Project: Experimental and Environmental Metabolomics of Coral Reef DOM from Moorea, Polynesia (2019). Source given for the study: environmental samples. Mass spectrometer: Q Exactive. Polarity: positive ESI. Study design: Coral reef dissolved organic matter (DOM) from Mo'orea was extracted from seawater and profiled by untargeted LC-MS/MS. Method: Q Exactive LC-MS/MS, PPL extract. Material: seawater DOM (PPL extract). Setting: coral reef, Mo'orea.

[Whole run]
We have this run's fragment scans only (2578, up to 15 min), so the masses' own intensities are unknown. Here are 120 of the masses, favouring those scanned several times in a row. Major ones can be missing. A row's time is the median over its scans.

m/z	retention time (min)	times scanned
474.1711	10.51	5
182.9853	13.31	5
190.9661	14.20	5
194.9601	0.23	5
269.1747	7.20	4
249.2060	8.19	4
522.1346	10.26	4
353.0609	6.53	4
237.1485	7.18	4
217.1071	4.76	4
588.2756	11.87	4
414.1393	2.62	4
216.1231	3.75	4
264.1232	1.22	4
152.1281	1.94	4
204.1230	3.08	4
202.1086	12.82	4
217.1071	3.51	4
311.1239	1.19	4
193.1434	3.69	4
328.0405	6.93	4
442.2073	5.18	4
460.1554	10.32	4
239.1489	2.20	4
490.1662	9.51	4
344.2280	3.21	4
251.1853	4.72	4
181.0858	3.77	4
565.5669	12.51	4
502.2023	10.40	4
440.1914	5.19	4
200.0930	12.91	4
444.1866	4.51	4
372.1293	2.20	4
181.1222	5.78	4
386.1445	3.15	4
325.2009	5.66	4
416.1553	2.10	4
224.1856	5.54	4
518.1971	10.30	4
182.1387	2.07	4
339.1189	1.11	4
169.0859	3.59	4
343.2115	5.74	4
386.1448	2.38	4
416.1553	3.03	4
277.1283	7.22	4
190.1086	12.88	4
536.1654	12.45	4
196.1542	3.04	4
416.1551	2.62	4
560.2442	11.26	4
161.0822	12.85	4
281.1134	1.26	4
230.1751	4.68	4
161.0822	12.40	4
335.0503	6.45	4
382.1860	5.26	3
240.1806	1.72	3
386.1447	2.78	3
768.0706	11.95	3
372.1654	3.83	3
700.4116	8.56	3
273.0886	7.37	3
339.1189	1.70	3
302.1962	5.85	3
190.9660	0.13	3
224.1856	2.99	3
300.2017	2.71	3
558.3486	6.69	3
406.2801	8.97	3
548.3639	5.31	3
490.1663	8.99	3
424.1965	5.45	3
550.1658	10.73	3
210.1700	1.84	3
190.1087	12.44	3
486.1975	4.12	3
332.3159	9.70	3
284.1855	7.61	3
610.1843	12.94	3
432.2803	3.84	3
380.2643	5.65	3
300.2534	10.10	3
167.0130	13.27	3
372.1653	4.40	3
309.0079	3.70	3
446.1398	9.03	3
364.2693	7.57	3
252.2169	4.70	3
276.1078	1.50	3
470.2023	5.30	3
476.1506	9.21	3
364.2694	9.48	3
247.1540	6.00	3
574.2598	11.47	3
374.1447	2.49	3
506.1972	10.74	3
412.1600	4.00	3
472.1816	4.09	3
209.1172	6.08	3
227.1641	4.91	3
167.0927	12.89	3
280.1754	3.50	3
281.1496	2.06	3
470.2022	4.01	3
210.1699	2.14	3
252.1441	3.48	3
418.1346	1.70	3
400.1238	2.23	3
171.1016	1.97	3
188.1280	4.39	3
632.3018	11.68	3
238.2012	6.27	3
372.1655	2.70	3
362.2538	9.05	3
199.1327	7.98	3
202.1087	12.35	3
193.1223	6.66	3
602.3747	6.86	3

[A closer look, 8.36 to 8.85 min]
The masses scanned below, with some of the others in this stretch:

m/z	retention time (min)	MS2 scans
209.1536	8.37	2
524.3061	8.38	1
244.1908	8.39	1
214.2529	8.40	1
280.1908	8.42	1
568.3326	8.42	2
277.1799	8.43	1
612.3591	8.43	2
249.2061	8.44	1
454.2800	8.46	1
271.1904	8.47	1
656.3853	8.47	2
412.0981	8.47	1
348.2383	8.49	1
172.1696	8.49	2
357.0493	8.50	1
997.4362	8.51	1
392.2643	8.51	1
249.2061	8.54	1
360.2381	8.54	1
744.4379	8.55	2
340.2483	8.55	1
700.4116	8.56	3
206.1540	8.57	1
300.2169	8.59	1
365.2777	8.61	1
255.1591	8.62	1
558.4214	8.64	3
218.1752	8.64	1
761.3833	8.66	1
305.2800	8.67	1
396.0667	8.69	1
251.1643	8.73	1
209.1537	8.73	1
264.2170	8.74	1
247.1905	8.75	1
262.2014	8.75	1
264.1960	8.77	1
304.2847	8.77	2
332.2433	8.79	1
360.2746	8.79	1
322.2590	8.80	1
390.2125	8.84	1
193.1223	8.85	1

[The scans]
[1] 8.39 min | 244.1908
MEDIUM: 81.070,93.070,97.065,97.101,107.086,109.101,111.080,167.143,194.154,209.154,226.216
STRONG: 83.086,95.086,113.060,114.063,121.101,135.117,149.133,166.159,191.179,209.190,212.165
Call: C13H26NO3+; most likely C13H25NO3 as [M+H]+. No structure assigned. Confidence 0.88.
Annotated peaks:
  m/z 81.070 C6H9+
  m/z 83.086 C6H11+
  m/z 93.070 C7H9+
  m/z 95.086 C7H11+
  m/z 97.065 C6H9O+
  m/z 97.101 C7H13+
  m/z 107.086 C8H11+
  m/z 109.101 C8H13+
  m/z 111.080 C7H11O+
  m/z 113.060 C6H9O2+
  m/z 121.101 C9H13+
  m/z 135.117 C10H15+
  m/z 149.133 C11H17+
  m/z 166.159 C11H20N+ (loss of C2H6O3)
  m/z 167.143 C11H19O+ (loss of C2H7NO2)
  m/z 194.154 C12H20NO+
  m/z 209.154 C13H21O2+ (loss of H2O + NH3)
  m/z 212.165 C12H22NO2+ (loss of CH4O)

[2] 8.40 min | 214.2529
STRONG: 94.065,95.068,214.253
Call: The ion is C14H32N+.

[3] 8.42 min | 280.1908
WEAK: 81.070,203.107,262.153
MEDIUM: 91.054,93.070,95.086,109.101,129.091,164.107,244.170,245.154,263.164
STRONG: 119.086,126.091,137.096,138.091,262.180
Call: The ion is C16H26NO3+. Confidence 0.99.
Annotated peaks:
  m/z 81.070 C6H9+
  m/z 91.054 C7H7+
  m/z 93.070 C7H9+
  m/z 95.086 C7H11+
  m/z 109.101 C8H13+
  m/z 119.086 C9H11+
  m/z 126.091 C7H12NO+
  m/z 129.091 C7H13O2+
  m/z 137.096 C9H13O+
  m/z 138.091 C8H12NO+
  m/z 164.107 C10H14NO+
  m/z 203.107 C13H15O2+
  m/z 244.170 C16H22NO+ (loss of 2 H2O)
  m/z 245.154 C16H21O2+ (loss of H2O + NH3)
  m/z 262.180 C16H24NO2+ (loss of H2O)
  m/z 263.164 C16H23O3+ (loss of NH3)

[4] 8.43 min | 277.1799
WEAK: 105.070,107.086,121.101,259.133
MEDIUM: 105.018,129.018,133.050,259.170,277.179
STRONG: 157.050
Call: Ion formula probably C17H25O3+. Much of the strong signal is not assigned to this ion.

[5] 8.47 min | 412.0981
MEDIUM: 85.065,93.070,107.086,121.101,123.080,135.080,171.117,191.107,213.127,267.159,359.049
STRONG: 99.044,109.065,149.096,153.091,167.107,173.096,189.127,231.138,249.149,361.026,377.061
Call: Mass differences fit H2O + NH3 to 377.061. By mass alone: 171.117 C13H15+, 167.107 C10H15O2+, 153.091 C9H13O2+, 149.096 C10H13O+, 135.080 C9H11O+, 123.080 C8H11O+, 121.101 C9H13+, 109.065 C7H9O+, 107.086 C8H11+, 99.044 C5H7O2+, 93.070 C7H9+, 85.065 C5H9O+. Tentative formulas, best first: C19H23ClNO5S+ 0.16. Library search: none.

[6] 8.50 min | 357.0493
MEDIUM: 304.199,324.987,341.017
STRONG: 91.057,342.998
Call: Tentative formulas, best first: C15H18ClN2O2S2+ 0.14. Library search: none.

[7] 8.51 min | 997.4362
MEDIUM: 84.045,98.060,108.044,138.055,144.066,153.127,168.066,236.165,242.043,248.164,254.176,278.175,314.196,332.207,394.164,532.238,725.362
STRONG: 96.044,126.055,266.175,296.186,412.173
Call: By mass alone: 168.066 C8H10NO3+, 153.127 C10H17O+, 144.066 C6H10NO3+, 138.055 C7H8NO2+, 126.055 C6H8NO2+, 108.044 C6H6NO+, 98.060 C5H8NO+, 96.044 C5H6NO+, 84.045 C4H6NO+. Often a marker: 84.045 (glutamate or glutamine fragment); isomers are possible. Formula: undetermined. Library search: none.

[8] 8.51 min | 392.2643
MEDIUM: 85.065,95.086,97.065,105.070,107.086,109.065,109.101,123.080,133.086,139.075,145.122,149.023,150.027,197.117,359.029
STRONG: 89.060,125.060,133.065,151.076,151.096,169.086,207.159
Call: C19H38NO7+; most likely C19H34O7 as [M+NH4]+. No structure assigned. Confidence 0.97.
Annotated peaks:
  m/z 85.065 C5H9O+
  m/z 89.060 C4H9O2+
  m/z 95.086 C7H11+
  m/z 97.065 C6H9O+
  m/z 105.070 C8H9+
  m/z 107.086 C8H11+
  m/z 109.065 C7H9O+
  m/z 109.101 C8H13+
  m/z 123.080 C8H11O+
  m/z 125.060 C7H9O2+
  m/z 133.065 C9H9O+
  m/z 133.086 C6H13O3+
  m/z 139.075 C8H11O2+
  m/z 145.122 C8H17O2+
  m/z 149.023 C8H5O3+
  m/z 151.076 C9H11O2+
  m/z 151.096 C6H15O4+
  m/z 169.086 C9H13O3+
  m/z 197.117 C11H17O3+
  m/z 207.159 C10H23O4+

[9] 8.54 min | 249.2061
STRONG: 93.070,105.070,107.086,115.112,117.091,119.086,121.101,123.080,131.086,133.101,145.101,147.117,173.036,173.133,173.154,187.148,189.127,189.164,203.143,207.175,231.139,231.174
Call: C13H29O4+; most likely C13H28O4 as [M+H]+. No structure assigned.

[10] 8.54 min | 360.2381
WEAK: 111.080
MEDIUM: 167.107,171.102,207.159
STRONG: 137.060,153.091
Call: C18H34NO6+; most likely C18H30O6 as [M+NH4]+. No structure assigned. Confidence 0.97.
Candidates for C18H30O6 [M+NH4]+, with the chance of each:
  CCCCOCCOCCOCCOCc1ccc(O)c(OC)c1 (in silico), p=10%
  not listed, p=90%
Annotated peaks:
  m/z 111.080 C7H11O+
  m/z 137.060 C8H9O2+
  m/z 153.091 C9H13O2+
  m/z 167.107 C10H15O2+
  m/z 171.102 C9H15O3+
  m/z 207.159 C10H23O4+

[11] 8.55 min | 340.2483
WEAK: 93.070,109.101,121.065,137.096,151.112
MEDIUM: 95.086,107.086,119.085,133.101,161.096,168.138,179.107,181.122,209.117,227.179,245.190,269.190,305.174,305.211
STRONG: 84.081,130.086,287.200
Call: The ion is C19H34NO4+. Confidence 1.00.
Annotated peaks:
  m/z 93.070 C7H9+
  m/z 95.086 C7H11+
  m/z 107.086 C8H11+
  m/z 109.101 C8H13+
  m/z 119.085 C9H11+
  m/z 121.065 C8H9O+
  m/z 133.101 C10H13+
  m/z 137.096 C9H13O+
  m/z 151.112 C10H15O+
  m/z 161.096 C11H13O+
  m/z 168.138 C10H18NO+
  m/z 179.107 C11H15O2+
  m/z 181.122 C11H17O2+
  m/z 209.117 C12H17O3+
  m/z 227.179 C17H23+
  m/z 245.190 C17H25O+
  m/z 269.190 C19H25O+
  m/z 287.200 C19H27O2+ (loss of 2 H2O + NH3)
  m/z 305.211 C19H29O3+ (loss of H2O + NH3)

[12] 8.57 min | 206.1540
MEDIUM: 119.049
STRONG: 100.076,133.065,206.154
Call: C13H20NO+; most likely C13H19NO as [M+H]+. No structure assigned. Confidence 0.99. Class: Benzene and substituted derivatives.
Annotated peaks:
  m/z 100.076 C5H10NO+
  m/z 119.049 C8H7O+ (loss of C5H13N)
  m/z 133.065 C9H9O+ (loss of C4H11N)
  m/z 206.154 precursor

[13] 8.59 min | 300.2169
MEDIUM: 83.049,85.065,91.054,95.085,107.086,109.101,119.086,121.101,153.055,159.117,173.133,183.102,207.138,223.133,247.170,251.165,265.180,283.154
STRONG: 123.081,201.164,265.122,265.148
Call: C16H30NO4+; most likely C16H26O4 as [M+NH4]+. No structure assigned. Confidence 0.94.
Annotated peaks:
  m/z 83.049 C5H7O+
  m/z 85.065 C5H9O+
  m/z 91.054 C7H7+
  m/z 95.085 C7H11+
  m/z 107.086 C8H11+
  m/z 109.101 C8H13+
  m/z 119.086 C9H11+
  m/z 121.101 C9H13+
  m/z 123.081 C8H11O+
  m/z 153.055 C8H9O3+
  m/z 159.117 C12H15+
  m/z 173.133 C13H17+
  m/z 183.102 C10H15O3+
  m/z 201.164 C15H21+
  m/z 207.138 C13H19O2+
  m/z 223.133 C13H19O3+
  m/z 247.170 C16H23O2+ (loss of 2 H2O + NH3)
  m/z 251.165 C15H23O3+
  m/z 265.180 C16H25O3+ (loss of H2O + NH3)

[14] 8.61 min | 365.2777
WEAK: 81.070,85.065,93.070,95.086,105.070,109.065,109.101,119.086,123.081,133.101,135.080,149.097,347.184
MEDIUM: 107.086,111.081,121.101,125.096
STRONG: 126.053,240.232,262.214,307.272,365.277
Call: Likely Lauramidopropyl betaine, CCCCCCCCCCCC(=O)NCCC[N+](C)(C)CC(=O)[O-] or a close isomer (C19H38N2O3, [M+Na]+). Confidence 0.88.
Annotated peaks:
  m/z 81.070 C6H9+
  m/z 85.065 C5H9O+
  m/z 93.070 C7H9+
  m/z 95.086 C7H11+
  m/z 105.070 C8H9+
  m/z 107.086 C8H11+
  m/z 109.065 C7H9O+
  m/z 109.101 C8H13+
  m/z 111.081 C7H11O+
  m/z 119.086 C9H11+
  m/z 121.101 C9H13+
  m/z 123.081 C8H11O+
  m/z 125.096 C8H13O+
  m/z 126.053 C4H9NNaO2+
  m/z 133.101 C10H13+
  m/z 135.080 C9H11O+
  m/z 149.097 C10H13O+
  m/z 240.232 C15H30NO+
  m/z 262.214 C15H29NNaO+
  m/z 307.272 C17H36N2NaO+ (loss of C2H2O2)
  m/z 365.277 precursor

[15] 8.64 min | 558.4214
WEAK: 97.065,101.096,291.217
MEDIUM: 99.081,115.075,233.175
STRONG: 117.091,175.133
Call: Tentatively PPG (9), CC(O)COC(C)COC(C)COC(C)COC(C)COC(C)COC(C)COC(C)COC(C)CO (C27H56O10, [M+NH4]+). Confidence 0.67. Class: Organooxygen compounds.
Candidates for C27H56O10 [M+NH4]+, with the chance of each:
  PPG (9), CC(O)COC(C)COC(C)COC(C)COC(C)COC(C)COC(C)COC(C)COC(C)CO, p=67%
  not listed, p=33%
Annotated peaks:
  m/z 97.065 C6H9O+
  m/z 99.081 C6H11O+
  m/z 101.096 C6H13O+
  m/z 115.075 C6H11O2+
  m/z 117.091 C6H13O2+
  m/z 175.133 C9H19O3+
  m/z 233.175 C12H25O4+
  m/z 291.217 C15H31O5+

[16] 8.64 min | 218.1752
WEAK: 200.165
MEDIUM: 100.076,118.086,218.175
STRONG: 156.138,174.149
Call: The ion is C11H24NO3+. Confidence 1.00.
Annotated peaks:
  m/z 100.076 C5H10NO+
  m/z 118.086 C5H12NO2+
  m/z 156.138 C9H18NO+ (loss of C2H6O2)
  m/z 174.149 C9H20NO2+ (loss of C2H4O)
  m/z 200.165 C11H22NO2+ (loss of H2O)
  m/z 218.175 precursor

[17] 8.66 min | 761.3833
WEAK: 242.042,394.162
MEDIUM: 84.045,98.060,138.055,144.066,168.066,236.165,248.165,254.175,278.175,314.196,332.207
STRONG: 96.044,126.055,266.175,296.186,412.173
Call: By mass alone: 168.066 C8H10NO3+, 144.066 C6H10NO3+, 138.055 C7H8NO2+, 126.055 C6H8NO2+, 98.060 C5H8NO+, 96.044 C5H6NO+, 84.045 C4H6NO+. Formula: undetermined. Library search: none.

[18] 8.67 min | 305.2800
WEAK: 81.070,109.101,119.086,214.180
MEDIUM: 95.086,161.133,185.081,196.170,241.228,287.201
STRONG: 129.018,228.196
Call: By mass alone: 95.086 C7H11+. Formula: undetermined. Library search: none.

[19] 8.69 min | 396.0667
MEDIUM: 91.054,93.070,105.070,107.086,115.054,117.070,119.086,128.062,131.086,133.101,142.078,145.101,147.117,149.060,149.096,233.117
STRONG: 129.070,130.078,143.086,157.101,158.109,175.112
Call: By mass alone: 157.101 C12H13+, 149.096 C10H13O+, 147.117 C11H15+, 145.101 C11H13+, 143.086 C11H11+, 133.101 C10H13+, 131.086 C10H11+, 129.070 C10H9+, 119.086 C9H11+, 117.070 C9H9+, 115.054 C9H7+, 107.086 C8H11+, 105.070 C8H9+, 93.070 C7H9+, 91.054 C7H7+. Often a marker: 91.054 (benzyl or tropylium); isomers are possible. Tentative formulas, best first: C11H20NNaO11P+ 0.41; C18H19ClNO5S+ 0.10. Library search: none.

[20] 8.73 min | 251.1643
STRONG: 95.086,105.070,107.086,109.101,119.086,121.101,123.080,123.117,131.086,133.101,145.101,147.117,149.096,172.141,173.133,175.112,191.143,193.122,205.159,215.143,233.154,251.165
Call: The ion is C15H23O3+. Confidence 1.00.
Annotated peaks:
  m/z 95.086 C7H11+
  m/z 105.070 C8H9+
  m/z 107.086 C8H11+
  m/z 109.101 C8H13+
  m/z 119.086 C9H11+
  m/z 121.101 C9H13+
  m/z 123.080 C8H11O+
  m/z 123.117 C9H15+
  m/z 131.086 C10H11+
  m/z 133.101 C10H13+
  m/z 145.101 C11H13+
  m/z 147.117 C11H15+
  m/z 149.096 C10H13O+
  m/z 173.133 C13H17+ (loss of C2H6O3)
  m/z 175.112 C12H15O+ (loss of C3H8O2)
  m/z 191.143 C13H19O+ (loss of C2H4O2)
  m/z 193.122 C12H17O2+ (loss of C3H6O)
  m/z 205.159 C14H21O+ (loss of CH2O2)
  m/z 215.143 C15H19O+ (loss of 2 H2O)
  m/z 233.154 C15H21O2+ (loss of H2O)
  m/z 251.165 precursor

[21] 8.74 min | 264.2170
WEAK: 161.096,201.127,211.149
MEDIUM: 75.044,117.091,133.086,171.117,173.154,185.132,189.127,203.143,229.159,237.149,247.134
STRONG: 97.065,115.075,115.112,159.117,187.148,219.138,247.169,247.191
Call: C13H30NO4+; most likely C13H26O4 as [M+NH4]+. No structure assigned. Confidence 0.98.
Annotated peaks:
  m/z 75.044 C3H7O2+
  m/z 97.065 C6H9O+
  m/z 115.075 C6H11O2+
  m/z 115.112 C7H15O+
  m/z 117.091 C6H13O2+
  m/z 133.086 C6H13O3+
  m/z 173.154 C10H21O2+ (loss of C3H9NO2)
  m/z 247.191 C13H27O4+ (loss of NH3)

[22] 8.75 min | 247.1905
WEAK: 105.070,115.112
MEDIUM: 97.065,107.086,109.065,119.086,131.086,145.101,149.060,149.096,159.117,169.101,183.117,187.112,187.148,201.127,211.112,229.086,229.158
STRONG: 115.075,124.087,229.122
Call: Appears at about the same time as scan 21, and the two masses fit one molecule, C13H26O4, as [M+NH4]+ there and [M+H]+ here. That would make the ion C13H27O4+.

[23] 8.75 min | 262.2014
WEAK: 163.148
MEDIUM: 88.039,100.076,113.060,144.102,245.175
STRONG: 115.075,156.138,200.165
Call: The ion is C13H28NO4+. Confidence 0.99. Class: Carboxylic acids and derivatives.
Annotated peaks:
  m/z 88.039 C3H6NO2+
  m/z 100.076 C5H10NO+
  m/z 113.060 C6H9O2+
  m/z 115.075 C6H11O2+
  m/z 144.102 C7H14NO2+
  m/z 156.138 C9H18NO+
  m/z 163.148 C12H19+
  m/z 200.165 C11H22NO2+ (loss of C2H6O2)
  m/z 245.175 C13H25O4+ (loss of NH3)

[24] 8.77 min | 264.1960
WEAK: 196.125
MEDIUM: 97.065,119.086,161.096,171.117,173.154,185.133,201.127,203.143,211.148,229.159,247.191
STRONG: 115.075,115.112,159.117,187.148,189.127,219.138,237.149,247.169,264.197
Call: The ion is C16H26NO2+. Confidence 1.00.
Annotated peaks:
  m/z 97.065 C6H9O+
  m/z 115.075 C6H11O2+
  m/z 115.112 C7H15O+
  m/z 119.086 C9H11+
  m/z 159.117 C12H15+
  m/z 161.096 C11H13O+
  m/z 171.117 C13H15+
  m/z 173.154 C10H21O2+ (loss of C6H5N)
  m/z 185.133 C14H17+
  m/z 187.148 C14H19+ (loss of C2H7NO2)
  m/z 189.127 C13H17O+ (loss of C3H9NO)
  m/z 201.127 C14H17O+
  m/z 203.143 C14H19O+ (loss of C2H7NO)
  m/z 211.148 C16H19+ (loss of 2 H2O + NH3)
  m/z 219.138 C14H19O2+ (loss of C2H7N)
  m/z 229.159 C16H21O+ (loss of H2O + NH3)
  m/z 247.169 C16H23O2+ (loss of NH3)
  m/z 264.197 precursor

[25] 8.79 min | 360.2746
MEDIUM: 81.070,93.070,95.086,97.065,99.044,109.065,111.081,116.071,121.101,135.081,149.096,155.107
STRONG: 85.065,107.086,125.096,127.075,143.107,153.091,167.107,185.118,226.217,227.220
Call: Ion formula probably C19H38NO5+. Confidence 0.72.
Annotated peaks:
  m/z 81.070 C6H9+
  m/z 85.065 C5H9O+
  m/z 93.070 C7H9+
  m/z 95.086 C7H11+
  m/z 97.065 C6H9O+
  m/z 99.044 C5H7O2+
  m/z 107.086 C8H11+
  m/z 109.065 C7H9O+
  m/z 111.081 C7H11O+
  m/z 121.101 C9H13+
  m/z 125.096 C8H13O+
  m/z 127.075 C7H11O2+
  m/z 135.081 C9H11O+
  m/z 143.107 C8H15O2+
  m/z 149.096 C10H13O+
  m/z 153.091 C9H13O2+
  m/z 155.107 C9H15O2+
  m/z 167.107 C10H15O2+
  m/z 185.118 C10H17O3+
  m/z 226.217 C14H28NO+

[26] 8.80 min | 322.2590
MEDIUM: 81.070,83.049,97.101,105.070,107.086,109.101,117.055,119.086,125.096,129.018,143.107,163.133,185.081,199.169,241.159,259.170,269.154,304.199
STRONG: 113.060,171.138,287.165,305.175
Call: C16H36NO5+; most likely C16H32O5 as [M+NH4]+. No structure assigned. This scan alone may not settle the call. Confidence 0.93.
Annotated peaks:
  m/z 81.070 C6H9+
  m/z 83.049 C5H7O+
  m/z 97.101 C7H13+
  m/z 105.070 C8H9+
  m/z 107.086 C8H11+
  m/z 109.101 C8H13+
  m/z 113.060 C6H9O2+
  m/z 117.055 C5H9O3+
  m/z 119.086 C9H11+
  m/z 125.096 C8H13O+
  m/z 143.107 C8H15O2+
  m/z 163.133 C8H19O3+
  m/z 171.138 C10H19O2+

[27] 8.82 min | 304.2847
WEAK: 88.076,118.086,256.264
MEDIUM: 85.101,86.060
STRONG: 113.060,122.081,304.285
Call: Ion formula probably C17H38NO3+. Confidence 0.55.
Candidates for C17H37NO3 [M+H]+, with the chance of each:
  N,N-bis(2-hydroxyethyl)tridecan-1-amine oxide, CCCCCCCCCCCCC[N+]([O-])(CCO)CCO, p=44%
  not listed, p=56%
Annotated peaks:
  m/z 85.101 C6H13+
  m/z 86.060 C4H8NO+
  m/z 88.076 C4H10NO+
  m/z 113.060 C6H9O2+
  m/z 118.086 C5H12NO2+
  m/z 122.081 C4H12NO3+
  m/z 256.264 C16H34NO+ (loss of CH4O2)
  m/z 304.285 precursor

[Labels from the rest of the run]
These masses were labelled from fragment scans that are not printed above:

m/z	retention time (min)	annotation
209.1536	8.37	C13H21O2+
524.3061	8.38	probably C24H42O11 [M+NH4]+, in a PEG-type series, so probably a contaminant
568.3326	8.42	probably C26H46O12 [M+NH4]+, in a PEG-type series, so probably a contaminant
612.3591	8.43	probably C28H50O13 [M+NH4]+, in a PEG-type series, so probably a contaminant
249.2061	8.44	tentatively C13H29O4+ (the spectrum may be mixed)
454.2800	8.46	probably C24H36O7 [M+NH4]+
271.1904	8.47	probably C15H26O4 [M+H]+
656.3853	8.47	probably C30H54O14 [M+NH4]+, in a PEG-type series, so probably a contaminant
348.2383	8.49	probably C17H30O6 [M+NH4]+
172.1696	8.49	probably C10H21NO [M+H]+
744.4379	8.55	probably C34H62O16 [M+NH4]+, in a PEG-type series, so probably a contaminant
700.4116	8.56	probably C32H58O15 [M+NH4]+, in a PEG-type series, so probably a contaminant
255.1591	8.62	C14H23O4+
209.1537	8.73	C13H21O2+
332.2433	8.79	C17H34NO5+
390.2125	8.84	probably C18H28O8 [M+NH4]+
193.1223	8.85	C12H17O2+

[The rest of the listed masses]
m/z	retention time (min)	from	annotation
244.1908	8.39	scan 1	probably C13H25NO3 [M+H]+
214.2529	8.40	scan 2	probably C14H32N+
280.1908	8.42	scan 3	C16H26NO3+
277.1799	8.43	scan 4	tentatively C17H25O3+ (the spectrum may be mixed)
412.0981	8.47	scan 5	unassigned
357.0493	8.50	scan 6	unassigned
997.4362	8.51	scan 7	unassigned
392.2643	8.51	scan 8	probably C19H34O7 [M+NH4]+
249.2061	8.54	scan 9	probably C13H28O4 [M+H]+
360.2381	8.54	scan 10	probably C18H30O6 [M+NH4]+
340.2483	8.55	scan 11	C19H34NO4+
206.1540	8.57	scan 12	probably C13H19NO [M+H]+
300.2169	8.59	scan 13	probably C16H26O4 [M+NH4]+
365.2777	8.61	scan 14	likely Lauramidopropyl betaine or an isomer, C19H38N2O3 [M+Na]+, usually a lab contaminant
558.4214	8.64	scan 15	tentatively PPG (9), C27H56O10 [M+NH4]+, usually a lab contaminant
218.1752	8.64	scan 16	C11H24NO3+
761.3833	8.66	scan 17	unassigned
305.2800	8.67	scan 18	unassigned
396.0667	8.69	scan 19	unassigned
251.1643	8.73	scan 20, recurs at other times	C15H23O3+ (perhaps background, or a peak's tail)
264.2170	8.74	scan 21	probably C13H26O4 [M+NH4]+
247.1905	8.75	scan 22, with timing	probably [M+H]+ of the molecule that gives 264.2170 (C13H26O4)
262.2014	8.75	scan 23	C13H28NO4+
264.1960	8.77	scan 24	C16H26NO2+
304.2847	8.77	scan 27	tentatively C17H38NO3+
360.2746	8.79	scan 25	tentatively C19H38NO5+
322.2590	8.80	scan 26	probably C16H32O5 [M+NH4]+

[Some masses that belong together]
- At 8.74 min, 2 masses probably come from one molecule, C13H26O4: 264.2170 [M+NH4]+ and 247.1905 [M+H]+.